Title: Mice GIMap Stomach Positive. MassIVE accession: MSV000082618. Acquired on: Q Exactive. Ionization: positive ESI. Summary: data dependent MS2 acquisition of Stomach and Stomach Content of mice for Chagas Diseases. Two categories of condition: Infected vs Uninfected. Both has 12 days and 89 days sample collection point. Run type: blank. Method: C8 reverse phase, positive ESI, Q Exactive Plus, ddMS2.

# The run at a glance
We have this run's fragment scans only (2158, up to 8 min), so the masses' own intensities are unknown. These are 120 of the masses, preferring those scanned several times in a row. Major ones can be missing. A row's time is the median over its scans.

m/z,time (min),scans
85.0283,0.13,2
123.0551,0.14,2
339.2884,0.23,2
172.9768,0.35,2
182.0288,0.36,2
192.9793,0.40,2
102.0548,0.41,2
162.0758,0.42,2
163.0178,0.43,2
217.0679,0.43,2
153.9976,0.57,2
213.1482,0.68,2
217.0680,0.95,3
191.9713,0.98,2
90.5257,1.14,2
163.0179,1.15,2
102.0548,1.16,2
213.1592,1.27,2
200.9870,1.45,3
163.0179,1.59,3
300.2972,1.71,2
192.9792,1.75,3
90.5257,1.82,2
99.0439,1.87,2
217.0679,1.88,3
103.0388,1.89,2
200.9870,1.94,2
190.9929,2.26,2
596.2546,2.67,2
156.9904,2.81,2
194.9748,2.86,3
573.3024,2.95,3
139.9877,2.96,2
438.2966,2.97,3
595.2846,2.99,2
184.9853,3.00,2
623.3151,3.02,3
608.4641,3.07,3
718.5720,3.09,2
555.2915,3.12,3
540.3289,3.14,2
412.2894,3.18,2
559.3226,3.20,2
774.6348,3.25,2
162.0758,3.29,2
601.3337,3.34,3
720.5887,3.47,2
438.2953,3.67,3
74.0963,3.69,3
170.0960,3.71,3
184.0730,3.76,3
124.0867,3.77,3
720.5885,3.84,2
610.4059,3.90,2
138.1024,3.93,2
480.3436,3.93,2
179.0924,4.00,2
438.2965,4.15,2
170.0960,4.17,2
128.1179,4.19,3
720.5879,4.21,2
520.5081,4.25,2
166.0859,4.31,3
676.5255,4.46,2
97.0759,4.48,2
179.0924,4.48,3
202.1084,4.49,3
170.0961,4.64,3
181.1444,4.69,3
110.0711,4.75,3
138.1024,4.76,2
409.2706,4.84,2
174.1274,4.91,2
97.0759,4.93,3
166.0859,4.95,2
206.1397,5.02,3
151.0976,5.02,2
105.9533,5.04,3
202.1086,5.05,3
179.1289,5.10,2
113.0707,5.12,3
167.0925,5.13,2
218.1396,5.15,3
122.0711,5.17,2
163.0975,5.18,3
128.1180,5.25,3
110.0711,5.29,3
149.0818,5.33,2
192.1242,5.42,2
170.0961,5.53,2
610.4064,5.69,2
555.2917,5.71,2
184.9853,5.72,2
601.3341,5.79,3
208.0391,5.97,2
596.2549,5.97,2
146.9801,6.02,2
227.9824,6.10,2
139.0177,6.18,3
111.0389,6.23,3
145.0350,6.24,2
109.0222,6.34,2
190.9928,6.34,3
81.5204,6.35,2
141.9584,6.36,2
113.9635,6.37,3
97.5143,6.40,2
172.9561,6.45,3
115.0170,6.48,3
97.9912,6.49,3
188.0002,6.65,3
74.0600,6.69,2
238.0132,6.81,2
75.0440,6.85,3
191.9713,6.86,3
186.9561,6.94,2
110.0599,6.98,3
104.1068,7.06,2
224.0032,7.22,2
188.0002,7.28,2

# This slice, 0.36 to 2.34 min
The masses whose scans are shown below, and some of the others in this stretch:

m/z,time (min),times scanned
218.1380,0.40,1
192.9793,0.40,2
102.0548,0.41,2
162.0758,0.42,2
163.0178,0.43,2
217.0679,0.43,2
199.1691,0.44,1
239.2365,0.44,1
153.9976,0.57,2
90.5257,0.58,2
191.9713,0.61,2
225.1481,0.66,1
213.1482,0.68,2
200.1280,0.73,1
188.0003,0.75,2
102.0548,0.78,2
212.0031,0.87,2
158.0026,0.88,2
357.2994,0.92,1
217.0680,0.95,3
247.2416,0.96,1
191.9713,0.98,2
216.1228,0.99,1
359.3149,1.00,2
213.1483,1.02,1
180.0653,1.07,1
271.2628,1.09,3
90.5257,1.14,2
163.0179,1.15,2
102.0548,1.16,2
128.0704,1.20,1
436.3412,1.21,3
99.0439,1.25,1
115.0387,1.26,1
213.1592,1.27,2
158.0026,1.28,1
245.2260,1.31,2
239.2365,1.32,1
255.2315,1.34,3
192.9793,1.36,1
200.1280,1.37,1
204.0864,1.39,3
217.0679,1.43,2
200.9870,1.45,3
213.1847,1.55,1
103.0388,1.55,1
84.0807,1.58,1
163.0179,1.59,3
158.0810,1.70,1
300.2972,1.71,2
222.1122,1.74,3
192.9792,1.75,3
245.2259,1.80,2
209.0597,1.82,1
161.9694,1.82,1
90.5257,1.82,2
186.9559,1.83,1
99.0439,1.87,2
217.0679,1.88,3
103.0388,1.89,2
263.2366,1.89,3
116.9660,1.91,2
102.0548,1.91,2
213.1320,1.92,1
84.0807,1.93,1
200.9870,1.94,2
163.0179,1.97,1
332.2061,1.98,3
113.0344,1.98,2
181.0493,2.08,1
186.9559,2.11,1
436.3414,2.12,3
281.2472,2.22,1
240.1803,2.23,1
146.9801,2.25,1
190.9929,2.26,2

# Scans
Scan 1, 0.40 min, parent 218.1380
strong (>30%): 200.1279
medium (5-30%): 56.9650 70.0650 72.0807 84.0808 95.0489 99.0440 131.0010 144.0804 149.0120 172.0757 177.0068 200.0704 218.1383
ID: Composition C10H20NO4+; not identified further. Confidence 0.91.
Peaks: 70.0650: C4H8N+; 72.0807: C4H10N+; 84.0808: C5H10N+; 95.0489: C6H7O+; 99.0440: C5H7O2+; 200.1279: C10H18NO3+ loss of H2O; 218.1383: C10H20NO4+ (precursor)

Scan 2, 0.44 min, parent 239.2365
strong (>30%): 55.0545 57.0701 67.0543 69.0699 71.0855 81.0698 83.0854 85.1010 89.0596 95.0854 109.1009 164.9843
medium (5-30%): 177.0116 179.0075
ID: Composition C16H31O+; not identified further. Confidence 1.00.
Peaks: 55.0545: C4H7+; 57.0701: C4H9+; 67.0543: C5H7+; 69.0699: C5H9+; 71.0855: C5H11+; 81.0698: C6H9+; 83.0854: C6H11+; 85.1010: C6H13+; 95.0854: C7H11+; 109.1009: C8H13+
Possible structures for C16H30O [M+H]+ (probability): hexadec-1-yn-3-ol, C#CC(O)CCCCCCCCCCCCC, p=0.08; hexadec-1-en-5-one, C=CCCC(=O)CCCCCCCCCCC, p=0.04; other, p=0.88

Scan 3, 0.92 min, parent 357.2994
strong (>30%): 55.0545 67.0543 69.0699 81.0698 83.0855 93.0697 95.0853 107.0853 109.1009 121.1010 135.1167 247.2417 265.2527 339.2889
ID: [M+H]+ of MG 18:1, C21H40O4. Confidence 0.96.
Peaks: 55.0545: C4H7+; 67.0543: C5H7+; 69.0699: C5H9+; 81.0698: C6H9+; 83.0855: C6H11+; 93.0697: C7H9+; 95.0853: C7H11+; 107.0853: C8H11+; 109.1009: C8H13+; 121.1010: C9H13+; 135.1167: C10H15+; 247.2417: C18H31+; 265.2527: C18H33O+ loss of C3H8O3; 339.2889: C21H39O3+ loss of H2O

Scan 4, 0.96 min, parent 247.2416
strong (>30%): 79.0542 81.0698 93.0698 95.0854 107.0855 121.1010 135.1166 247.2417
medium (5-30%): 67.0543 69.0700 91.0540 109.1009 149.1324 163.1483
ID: Precursor ion composition C18H31+; no structure assigned.
Peaks: 67.0543: C5H7+; 69.0700: C5H9+; 79.0542: C6H7+; 81.0698: C6H9+; 91.0540: C7H7+; 93.0698: C7H9+; 95.0854: C7H11+; 107.0855: C8H11+; 109.1009: C8H13+; 121.1010: C9H13+; 135.1166: C10H15+; 149.1324: C11H17+ loss of C7H14; 163.1483: C12H19+ loss of C6H12; 247.2417: C18H31+ (precursor)

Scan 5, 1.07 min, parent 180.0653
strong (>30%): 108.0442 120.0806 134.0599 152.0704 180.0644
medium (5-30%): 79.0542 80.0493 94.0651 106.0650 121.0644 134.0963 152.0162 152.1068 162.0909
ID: Composition C9H10NO3+; not identified further. Confidence 1.00.
Peaks: 79.0542: C6H7+; 80.0493: C5H6N+; 94.0651: C6H8N+ loss of C3H2O3; 106.0650: C7H8N+ loss of C2H2O3; 108.0442: C6H6NO+ loss of C3H4O2; 121.0644: C8H9O+ loss of CHNO2; 134.0599: C8H8NO+ loss of CH2O2; 152.0704: C8H10NO2+ loss of CO; 180.0644: C9H10NO3+ (precursor)
Possible structures (probability): alapyridaine, CC(C(=O)[O-])[n+]1cc(O)ccc1CO as [M+H-H2O]+, p=0.04; 2-[2-formyl-5-(hydroxymethyl)pyrrol-1-yl]propanoic acid, CC(C(=O)O)n1c(C=O)ccc1CO as [M+H-H2O]+ (in silico), p=0.04; CC1C(=O)OCc2ccc(C=O)n21 as [M+H]+, p=0.03; other, p=0.89

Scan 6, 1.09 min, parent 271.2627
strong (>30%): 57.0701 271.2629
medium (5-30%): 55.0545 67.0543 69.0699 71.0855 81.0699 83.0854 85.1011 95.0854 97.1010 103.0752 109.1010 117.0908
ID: Ion C17H35O2+, likely [M+H]+ of C17H34O2; structure open. Confidence 0.97. Class: Fatty Acyls.
Peaks: 55.0545: C4H7+; 57.0701: C4H9+; 67.0543: C5H7+; 69.0699: C5H9+; 71.0855: C5H11+; 81.0699: C6H9+; 83.0854: C6H11+; 85.1011: C6H13+; 95.0854: C7H11+; 97.1010: C7H13+; 103.0752: C5H11O2+; 109.1010: C8H13+; 117.0908: C6H13O2+; 271.2629: C17H35O2+ (precursor)
Possible structures for C17H34O2 [M+H]+ (probability): Methyl hexadecanoate, CCCCCCCCCCCCCCCC(=O)OC, p=0.19; other, p=0.81

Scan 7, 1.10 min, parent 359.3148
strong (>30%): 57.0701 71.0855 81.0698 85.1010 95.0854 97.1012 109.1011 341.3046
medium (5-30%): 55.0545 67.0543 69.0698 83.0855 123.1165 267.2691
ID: Ion C21H43O4+, likely [M+H]+ of C21H42O4; structure open. Confidence 0.99.
Peaks: 55.0545: C4H7+; 57.0701: C4H9+; 67.0543: C5H7+; 69.0698: C5H9+; 71.0855: C5H11+; 81.0698: C6H9+; 83.0855: C6H11+; 85.1010: C6H13+; 95.0854: C7H11+; 97.1012: C7H13+; 109.1011: C8H13+; 123.1165: C9H15+; 341.3046: C21H41O3+ loss of H2O

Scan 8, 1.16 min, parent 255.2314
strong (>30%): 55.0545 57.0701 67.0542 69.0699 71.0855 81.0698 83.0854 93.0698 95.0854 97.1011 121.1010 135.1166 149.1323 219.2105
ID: Composition C16H31O2+; not identified further. Confidence 1.00. Class: Fatty Acyls.
Peaks: 55.0545: C4H7+; 57.0701: C4H9+; 67.0542: C5H7+; 69.0699: C5H9+; 71.0855: C5H11+; 81.0698: C6H9+; 83.0854: C6H11+; 93.0698: C7H9+; 95.0854: C7H11+; 97.1011: C7H13+; 121.1010: C9H13+; 135.1166: C10H15+; 219.2105: C16H27+ loss of 2 H2O

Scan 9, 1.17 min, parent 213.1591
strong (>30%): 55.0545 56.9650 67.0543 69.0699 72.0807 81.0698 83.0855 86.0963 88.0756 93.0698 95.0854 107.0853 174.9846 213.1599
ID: Composition C11H21N2O2+; not identified further. Confidence 0.92.
Peaks: 55.0545: C4H7+; 67.0543: C5H7+; 69.0699: C5H9+; 72.0807: C4H10N+; 81.0698: C6H9+; 83.0855: C6H11+; 86.0963: C5H12N+; 88.0756: C4H10NO+; 93.0698: C7H9+; 95.0854: C7H11+; 107.0853: C8H11+; 213.1599: C11H21N2O2+ (precursor)

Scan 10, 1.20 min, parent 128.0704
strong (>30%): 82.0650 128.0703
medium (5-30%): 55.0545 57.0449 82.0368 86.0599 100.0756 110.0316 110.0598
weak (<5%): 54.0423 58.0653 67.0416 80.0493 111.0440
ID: Composition C6H10NO2+; not identified further. Confidence 1.00.
Peaks: 55.0545: C4H7+ loss of C2H3NO2; 82.0650: C5H8N+ loss of CH2O2; 86.0599: C4H8NO+ loss of C2H2O; 100.0756: C5H10NO+ loss of CO; 110.0598: C6H8NO+ loss of H2O; 111.0440: C6H7O2+ loss of NH3; 128.0703: C6H10NO2+ (precursor)

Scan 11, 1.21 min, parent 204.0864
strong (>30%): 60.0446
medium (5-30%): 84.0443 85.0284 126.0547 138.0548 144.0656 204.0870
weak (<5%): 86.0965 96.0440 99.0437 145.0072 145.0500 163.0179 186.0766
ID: Composition C8H14NO5+; not identified further. Confidence 1.00. Class: Organooxygen compounds.
Peaks: 60.0446: C2H6NO+; 84.0443: C4H6NO+; 85.0284: C4H5O2+; 126.0547: C6H8NO2+ loss of C2H6O3; 138.0548: C7H8NO2+; 144.0656: C6H10NO3+ loss of C2H4O2; 204.0870: C8H14NO5+ (precursor)

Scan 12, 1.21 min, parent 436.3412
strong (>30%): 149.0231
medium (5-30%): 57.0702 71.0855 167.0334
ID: Ion C26H46NO4+, likely [M+NH4]+ of C26H42O4; structure open. Confidence 0.97. Class: Benzene and substituted derivatives.
Peaks: 57.0702: C4H9+; 71.0855: C5H11+; 149.0231: C8H5O3+; 167.0334: C8H7O4+

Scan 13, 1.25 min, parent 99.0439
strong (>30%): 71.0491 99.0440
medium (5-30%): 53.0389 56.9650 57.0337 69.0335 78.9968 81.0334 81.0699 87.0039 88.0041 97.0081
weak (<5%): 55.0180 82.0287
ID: Composition C5H7O2+; not identified further. Confidence 1.00.
Peaks: 53.0389: C4H5+ loss of CH2O2; 55.0180: C3H3O+ loss of C2H4O; 57.0337: C3H5O+ loss of C2H2O; 69.0335: C4H5O+ loss of CH2O; 71.0491: C4H7O+ loss of CO; 81.0334: C5H5O+ loss of H2O; 99.0440: C5H7O2+ (precursor)
Possible structures for C5H6O2 [M+H]+ (probability): Furfuryl alcohol, OCc1ccco1, p=0.08; 2-oxopent-3-enal, CC=CC(=O)C=O, p=0.06; 2H-pyran-5-one, O=C1C=CCOC1, p=0.03; other, p=0.83

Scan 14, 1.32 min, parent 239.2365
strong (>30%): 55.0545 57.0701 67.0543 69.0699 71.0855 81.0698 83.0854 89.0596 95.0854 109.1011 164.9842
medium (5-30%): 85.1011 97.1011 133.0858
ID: Composition C16H31O+; not identified further. Confidence 1.00.
Peaks: 55.0545: C4H7+; 57.0701: C4H9+; 67.0543: C5H7+; 69.0699: C5H9+; 71.0855: C5H11+; 81.0698: C6H9+; 83.0854: C6H11+; 85.1011: C6H13+; 95.0854: C7H11+; 97.1011: C7H13+; 109.1011: C8H13+
Possible structures for C16H30O [M+H]+ (probability): hexadec-1-yn-3-ol, C#CC(O)CCCCCCCCCCCCC, p=0.08; hexadec-1-en-5-one, C=CCCC(=O)CCCCCCCCCCC, p=0.04; other, p=0.88

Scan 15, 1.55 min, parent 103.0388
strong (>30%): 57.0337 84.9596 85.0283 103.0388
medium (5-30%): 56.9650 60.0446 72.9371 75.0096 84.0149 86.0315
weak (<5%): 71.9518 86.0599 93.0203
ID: Ion C4H7O3+, likely [M+H]+ of C4H6O3; structure open. Confidence 0.97.
Peaks: 57.0337: C3H5O+ loss of CH2O2; 85.0283: C4H5O2+ loss of H2O; 103.0388: C4H7O3+ (precursor)
Possible structures for C4H6O3 [M+H]+ (probability): Acetoacetic acid, CC(=O)CC(=O)O, p=0.09; O=C1CC(O)CO1, p=0.06; 3,4-dihydroxybut-3-en-2-one, CC(=O)C(O)=CO, p=0.05; other, p=0.80

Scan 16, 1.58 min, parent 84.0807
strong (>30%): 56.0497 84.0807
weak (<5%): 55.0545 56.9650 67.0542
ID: Composition C5H10N+; not identified further. Confidence 1.00.
Peaks: 55.0545: C4H7+ loss of CH3N; 56.0497: C3H6N+ loss of C2H4; 67.0542: C5H7+ loss of NH3; 84.0807: C5H10N+ (precursor)

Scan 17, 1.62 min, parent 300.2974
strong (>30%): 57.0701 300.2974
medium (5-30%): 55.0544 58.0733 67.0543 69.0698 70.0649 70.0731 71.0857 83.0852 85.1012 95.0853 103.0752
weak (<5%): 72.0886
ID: Fragments with one fitting formula: 95.0853 C7H11+, 85.1012 C6H13+, 83.0852 C6H11+, 71.0857 C5H11+, 70.0649 C4H8N+, 69.0698 C5H9+, 67.0543 C5H7+, 57.0701 C4H9+, 55.0544 C4H7+. Possible markers: 70.0649 (proline immonium).

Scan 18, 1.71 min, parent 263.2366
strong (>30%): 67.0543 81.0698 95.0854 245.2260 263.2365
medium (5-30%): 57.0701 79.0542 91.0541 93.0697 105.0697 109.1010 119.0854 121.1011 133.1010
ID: Composition C18H31O+; not identified further. Confidence 1.00. Class: Fatty Acyls.
Peaks: 57.0701: C4H9+; 67.0543: C5H7+; 79.0542: C6H7+; 81.0698: C6H9+; 91.0541: C7H7+; 93.0697: C7H9+; 95.0854: C7H11+; 105.0697: C8H9+; 109.1010: C8H13+; 119.0854: C9H11+; 121.1011: C9H13+; 133.1010: C10H13+; 245.2260: C18H29+ loss of H2O; 263.2365: C18H31O+ (precursor)

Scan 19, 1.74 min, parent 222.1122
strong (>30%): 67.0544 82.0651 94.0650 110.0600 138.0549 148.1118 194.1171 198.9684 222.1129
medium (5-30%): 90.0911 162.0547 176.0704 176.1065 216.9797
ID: Composition C12H16NO3+; not identified further. Confidence 0.99.
Peaks: 67.0544: C5H7+; 82.0651: C5H8N+; 90.0911: C4H12NO+; 94.0650: C6H8N+; 110.0600: C6H8NO+; 138.0549: C7H8NO2+ loss of C5H8O; 148.1118: C10H14N+ loss of C2H2O3; 162.0547: C9H8NO2+ loss of C3H8O; 176.0704: C10H10NO2+ loss of C2H6O; 176.1065: C11H14NO+ loss of CH2O2; 194.1171: C11H16NO2+ loss of CO; 222.1129: C12H16NO3+ (precursor)
Possible structures (probability): CCC(C)C1C(=O)OCc2ccc(C=O)n21 as [M+H]+, p=0.22; CC(C)CC1C(=O)OCc2ccc(C=O)n21 as [M+H]+, p=0.06; 1-(5-carboxypentyl)pyrraline, O=Cc1ccc(CO)n1CCCCCC(=O)O as [M+H-H2O]+, p=0.05; other, p=0.67

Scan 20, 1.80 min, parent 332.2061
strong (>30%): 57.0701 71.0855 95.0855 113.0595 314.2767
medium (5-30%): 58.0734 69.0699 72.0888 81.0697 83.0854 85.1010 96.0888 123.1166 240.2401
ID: Ion formula probably C16H30NO6+. This scan alone may not settle the call. Confidence 0.69.
Peaks: 57.0701: C4H9+; 69.0699: C5H9+; 71.0855: C5H11+; 81.0697: C6H9+; 83.0854: C6H11+; 85.1010: C6H13+; 95.0855: C7H11+; 113.0595: C6H9O2+; 123.1166: C9H15+

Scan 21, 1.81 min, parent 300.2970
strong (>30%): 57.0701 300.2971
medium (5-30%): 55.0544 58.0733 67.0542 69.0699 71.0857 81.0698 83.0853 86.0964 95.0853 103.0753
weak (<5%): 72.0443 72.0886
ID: Fragments with one fitting formula: 95.0853 C7H11+, 86.0964 C5H12N+, 83.0853 C6H11+, 81.0698 C6H9+, 72.0443 C3H6NO+, 71.0857 C5H11+, 69.0699 C5H9+, 67.0542 C5H7+, 57.0701 C4H9+, 55.0544 C4H7+. Possible markers: 86.0964 (leucine or isoleucine immonium).

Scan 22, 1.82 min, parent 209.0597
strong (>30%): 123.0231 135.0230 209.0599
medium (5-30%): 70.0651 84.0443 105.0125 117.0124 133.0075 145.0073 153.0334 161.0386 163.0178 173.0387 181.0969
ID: Precursor loses 2 H2O to 173.0387, C2H6O to 163.0178. Fragments with one fitting formula: 84.0443 C4H6NO+, 70.0651 C4H8N+. Possible markers: 70.0651 (proline immonium).

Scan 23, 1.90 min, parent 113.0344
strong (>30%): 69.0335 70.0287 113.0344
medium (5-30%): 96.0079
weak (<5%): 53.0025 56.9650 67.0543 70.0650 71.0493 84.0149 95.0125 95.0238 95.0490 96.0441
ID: Composition C4H5N2O2+; not identified further. Confidence 1.00. Class: Diazines.
Peaks: 53.0025: C3HO+ loss of CH4N2O; 70.0287: C3H4NO+ loss of HNCO; 95.0238: C4H3N2O+ loss of H2O; 96.0079: C4H2NO2+ loss of NH3; 113.0344: C4H5N2O2+ (precursor)

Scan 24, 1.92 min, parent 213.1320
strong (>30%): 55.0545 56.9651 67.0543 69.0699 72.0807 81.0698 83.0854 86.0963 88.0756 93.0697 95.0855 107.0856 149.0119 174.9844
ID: Fragments with one fitting formula: 107.0856 C8H11+, 95.0855 C7H11+, 93.0697 C7H9+, 88.0756 C4H10NO+, 86.0963 C5H12N+, 83.0854 C6H11+, 81.0698 C6H9+, 72.0807 C4H10N+, 69.0699 C5H9+, 67.0543 C5H7+, 55.0545 C4H7+. Possible markers: 86.0963 (leucine or isoleucine immonium).

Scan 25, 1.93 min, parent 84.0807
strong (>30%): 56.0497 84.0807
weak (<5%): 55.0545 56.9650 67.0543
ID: Composition C5H10N+; not identified further. Confidence 1.00.
Peaks: 55.0545: C4H7+ loss of CH3N; 56.0497: C3H6N+ loss of C2H4; 67.0543: C5H7+ loss of NH3; 84.0807: C5H10N+ (precursor)

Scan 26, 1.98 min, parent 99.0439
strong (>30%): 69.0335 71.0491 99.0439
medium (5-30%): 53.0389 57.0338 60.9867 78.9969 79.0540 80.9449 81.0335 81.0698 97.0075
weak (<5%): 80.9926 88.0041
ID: Composition C5H7O2+; not identified further. Confidence 1.00.
Peaks: 53.0389: C4H5+ loss of CH2O2; 57.0338: C3H5O+ loss of C2H2O; 69.0335: C4H5O+ loss of CH2O; 71.0491: C4H7O+ loss of CO; 81.0335: C5H5O+ loss of H2O; 99.0439: C5H7O2+ (precursor)
Possible structures for C5H6O2 [M+H]+ (probability): Furfuryl alcohol, OCc1ccco1, p=0.08; 2-oxopent-3-enal, CC=CC(=O)C=O, p=0.06; 2H-pyran-5-one, O=C1C=CCOC1, p=0.03; other, p=0.83

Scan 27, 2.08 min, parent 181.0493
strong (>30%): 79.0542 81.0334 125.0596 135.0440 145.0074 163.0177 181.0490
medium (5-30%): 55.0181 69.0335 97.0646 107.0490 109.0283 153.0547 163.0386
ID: Precursor ion composition C9H9O4+; no structure assigned.
Peaks: 55.0181: C3H3O+; 69.0335: C4H5O+; 79.0542: C6H7+; 81.0334: C5H5O+; 97.0646: C6H9O+ loss of C3O3; 107.0490: C7H7O+ loss of C2H2O3; 109.0283: C6H5O2+ loss of C3H4O2; 125.0596: C7H9O2+ loss of C2O2; 135.0440: C8H7O2+ loss of CH2O2; 153.0547: C8H9O3+ loss of CO; 163.0386: C9H7O3+ loss of H2O; 181.0490: C9H9O4+ (precursor)

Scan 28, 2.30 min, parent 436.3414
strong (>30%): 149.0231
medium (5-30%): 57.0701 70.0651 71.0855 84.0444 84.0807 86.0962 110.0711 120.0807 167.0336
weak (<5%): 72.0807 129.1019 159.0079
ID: Composition C26H46NO4+; not identified further. Confidence 0.99. Class: Benzene and substituted derivatives.
Peaks: 57.0701: C4H9+; 71.0855: C5H11+; 149.0231: C8H5O3+; 167.0336: C8H7O4+

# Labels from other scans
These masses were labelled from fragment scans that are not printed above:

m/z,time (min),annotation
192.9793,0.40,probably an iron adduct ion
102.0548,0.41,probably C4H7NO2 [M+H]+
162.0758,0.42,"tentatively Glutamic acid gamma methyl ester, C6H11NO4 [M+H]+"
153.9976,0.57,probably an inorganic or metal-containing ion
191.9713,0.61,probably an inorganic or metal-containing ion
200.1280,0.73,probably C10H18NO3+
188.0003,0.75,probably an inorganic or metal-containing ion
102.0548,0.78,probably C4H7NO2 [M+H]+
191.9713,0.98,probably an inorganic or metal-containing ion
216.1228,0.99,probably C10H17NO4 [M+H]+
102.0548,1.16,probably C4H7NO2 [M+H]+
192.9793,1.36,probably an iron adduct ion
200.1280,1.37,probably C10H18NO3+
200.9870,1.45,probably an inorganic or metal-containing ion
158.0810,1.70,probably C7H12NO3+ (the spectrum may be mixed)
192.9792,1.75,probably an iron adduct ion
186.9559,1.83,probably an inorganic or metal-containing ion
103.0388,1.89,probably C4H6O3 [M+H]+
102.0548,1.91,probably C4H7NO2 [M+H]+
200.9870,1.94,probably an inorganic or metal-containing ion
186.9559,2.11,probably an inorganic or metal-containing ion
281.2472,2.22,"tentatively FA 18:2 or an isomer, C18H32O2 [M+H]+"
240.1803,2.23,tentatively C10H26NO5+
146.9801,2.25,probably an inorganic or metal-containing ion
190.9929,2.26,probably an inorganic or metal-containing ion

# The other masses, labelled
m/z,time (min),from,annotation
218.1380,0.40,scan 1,C10H20NO4+
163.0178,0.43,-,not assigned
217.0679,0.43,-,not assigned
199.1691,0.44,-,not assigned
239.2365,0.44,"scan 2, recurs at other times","C16H31O+ (perhaps background, or a peak's tail)"
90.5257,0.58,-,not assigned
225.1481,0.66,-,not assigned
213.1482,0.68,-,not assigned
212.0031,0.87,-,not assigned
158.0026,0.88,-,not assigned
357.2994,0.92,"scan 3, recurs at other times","MG 18:1, C21H40O4 [M+H]+ (perhaps background, or a peak's tail)"
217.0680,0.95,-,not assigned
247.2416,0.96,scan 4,C18H31+
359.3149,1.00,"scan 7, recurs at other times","probably C21H42O4 [M+H]+ (perhaps background, or a peak's tail)"
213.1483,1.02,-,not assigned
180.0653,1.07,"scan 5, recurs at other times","C9H10NO3+ (perhaps background, or a peak's tail)"
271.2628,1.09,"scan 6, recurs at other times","probably C17H34O2 [M+H]+ (perhaps background, or a peak's tail)"
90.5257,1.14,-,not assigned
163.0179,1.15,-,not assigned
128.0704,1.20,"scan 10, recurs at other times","C6H10NO2+ (perhaps background, or a peak's tail)"
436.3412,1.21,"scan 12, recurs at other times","probably C26H42O4 [M+NH4]+ (perhaps background, or a peak's tail)"
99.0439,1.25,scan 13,C5H7O2+
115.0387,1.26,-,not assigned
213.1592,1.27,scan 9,C11H21N2O2+
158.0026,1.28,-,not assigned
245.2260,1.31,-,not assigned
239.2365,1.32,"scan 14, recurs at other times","C16H31O+ (perhaps background, or a peak's tail)"
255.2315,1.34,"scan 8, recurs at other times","C16H31O2+ (perhaps background, or a peak's tail)"
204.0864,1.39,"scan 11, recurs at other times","C8H14NO5+ (perhaps background, or a peak's tail)"
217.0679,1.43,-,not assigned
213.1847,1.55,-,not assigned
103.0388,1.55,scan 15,probably C4H6O3 [M+H]+
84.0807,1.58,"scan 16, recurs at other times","C5H10N+ (perhaps background, or a peak's tail)"
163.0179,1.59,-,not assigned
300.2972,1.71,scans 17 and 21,not assigned
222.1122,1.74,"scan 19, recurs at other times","C12H16NO3+ (perhaps background, or a peak's tail)"
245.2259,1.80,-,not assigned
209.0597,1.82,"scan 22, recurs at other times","not assigned (perhaps background, or a peak's tail)"
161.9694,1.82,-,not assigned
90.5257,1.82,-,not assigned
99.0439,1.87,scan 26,C5H7O2+
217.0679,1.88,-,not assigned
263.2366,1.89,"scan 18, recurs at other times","C18H31O+ (perhaps background, or a peak's tail)"
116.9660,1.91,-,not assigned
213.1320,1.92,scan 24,not assigned
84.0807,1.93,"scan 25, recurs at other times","C5H10N+ (perhaps background, or a peak's tail)"
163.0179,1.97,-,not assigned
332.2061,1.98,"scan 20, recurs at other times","tentatively C16H30NO6+ (perhaps background, or a peak's tail)"
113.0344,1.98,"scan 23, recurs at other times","C4H5N2O2+ (perhaps background, or a peak's tail)"
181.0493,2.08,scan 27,C9H9O4+
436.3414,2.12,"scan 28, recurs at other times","C26H46NO4+ (perhaps background, or a peak's tail)"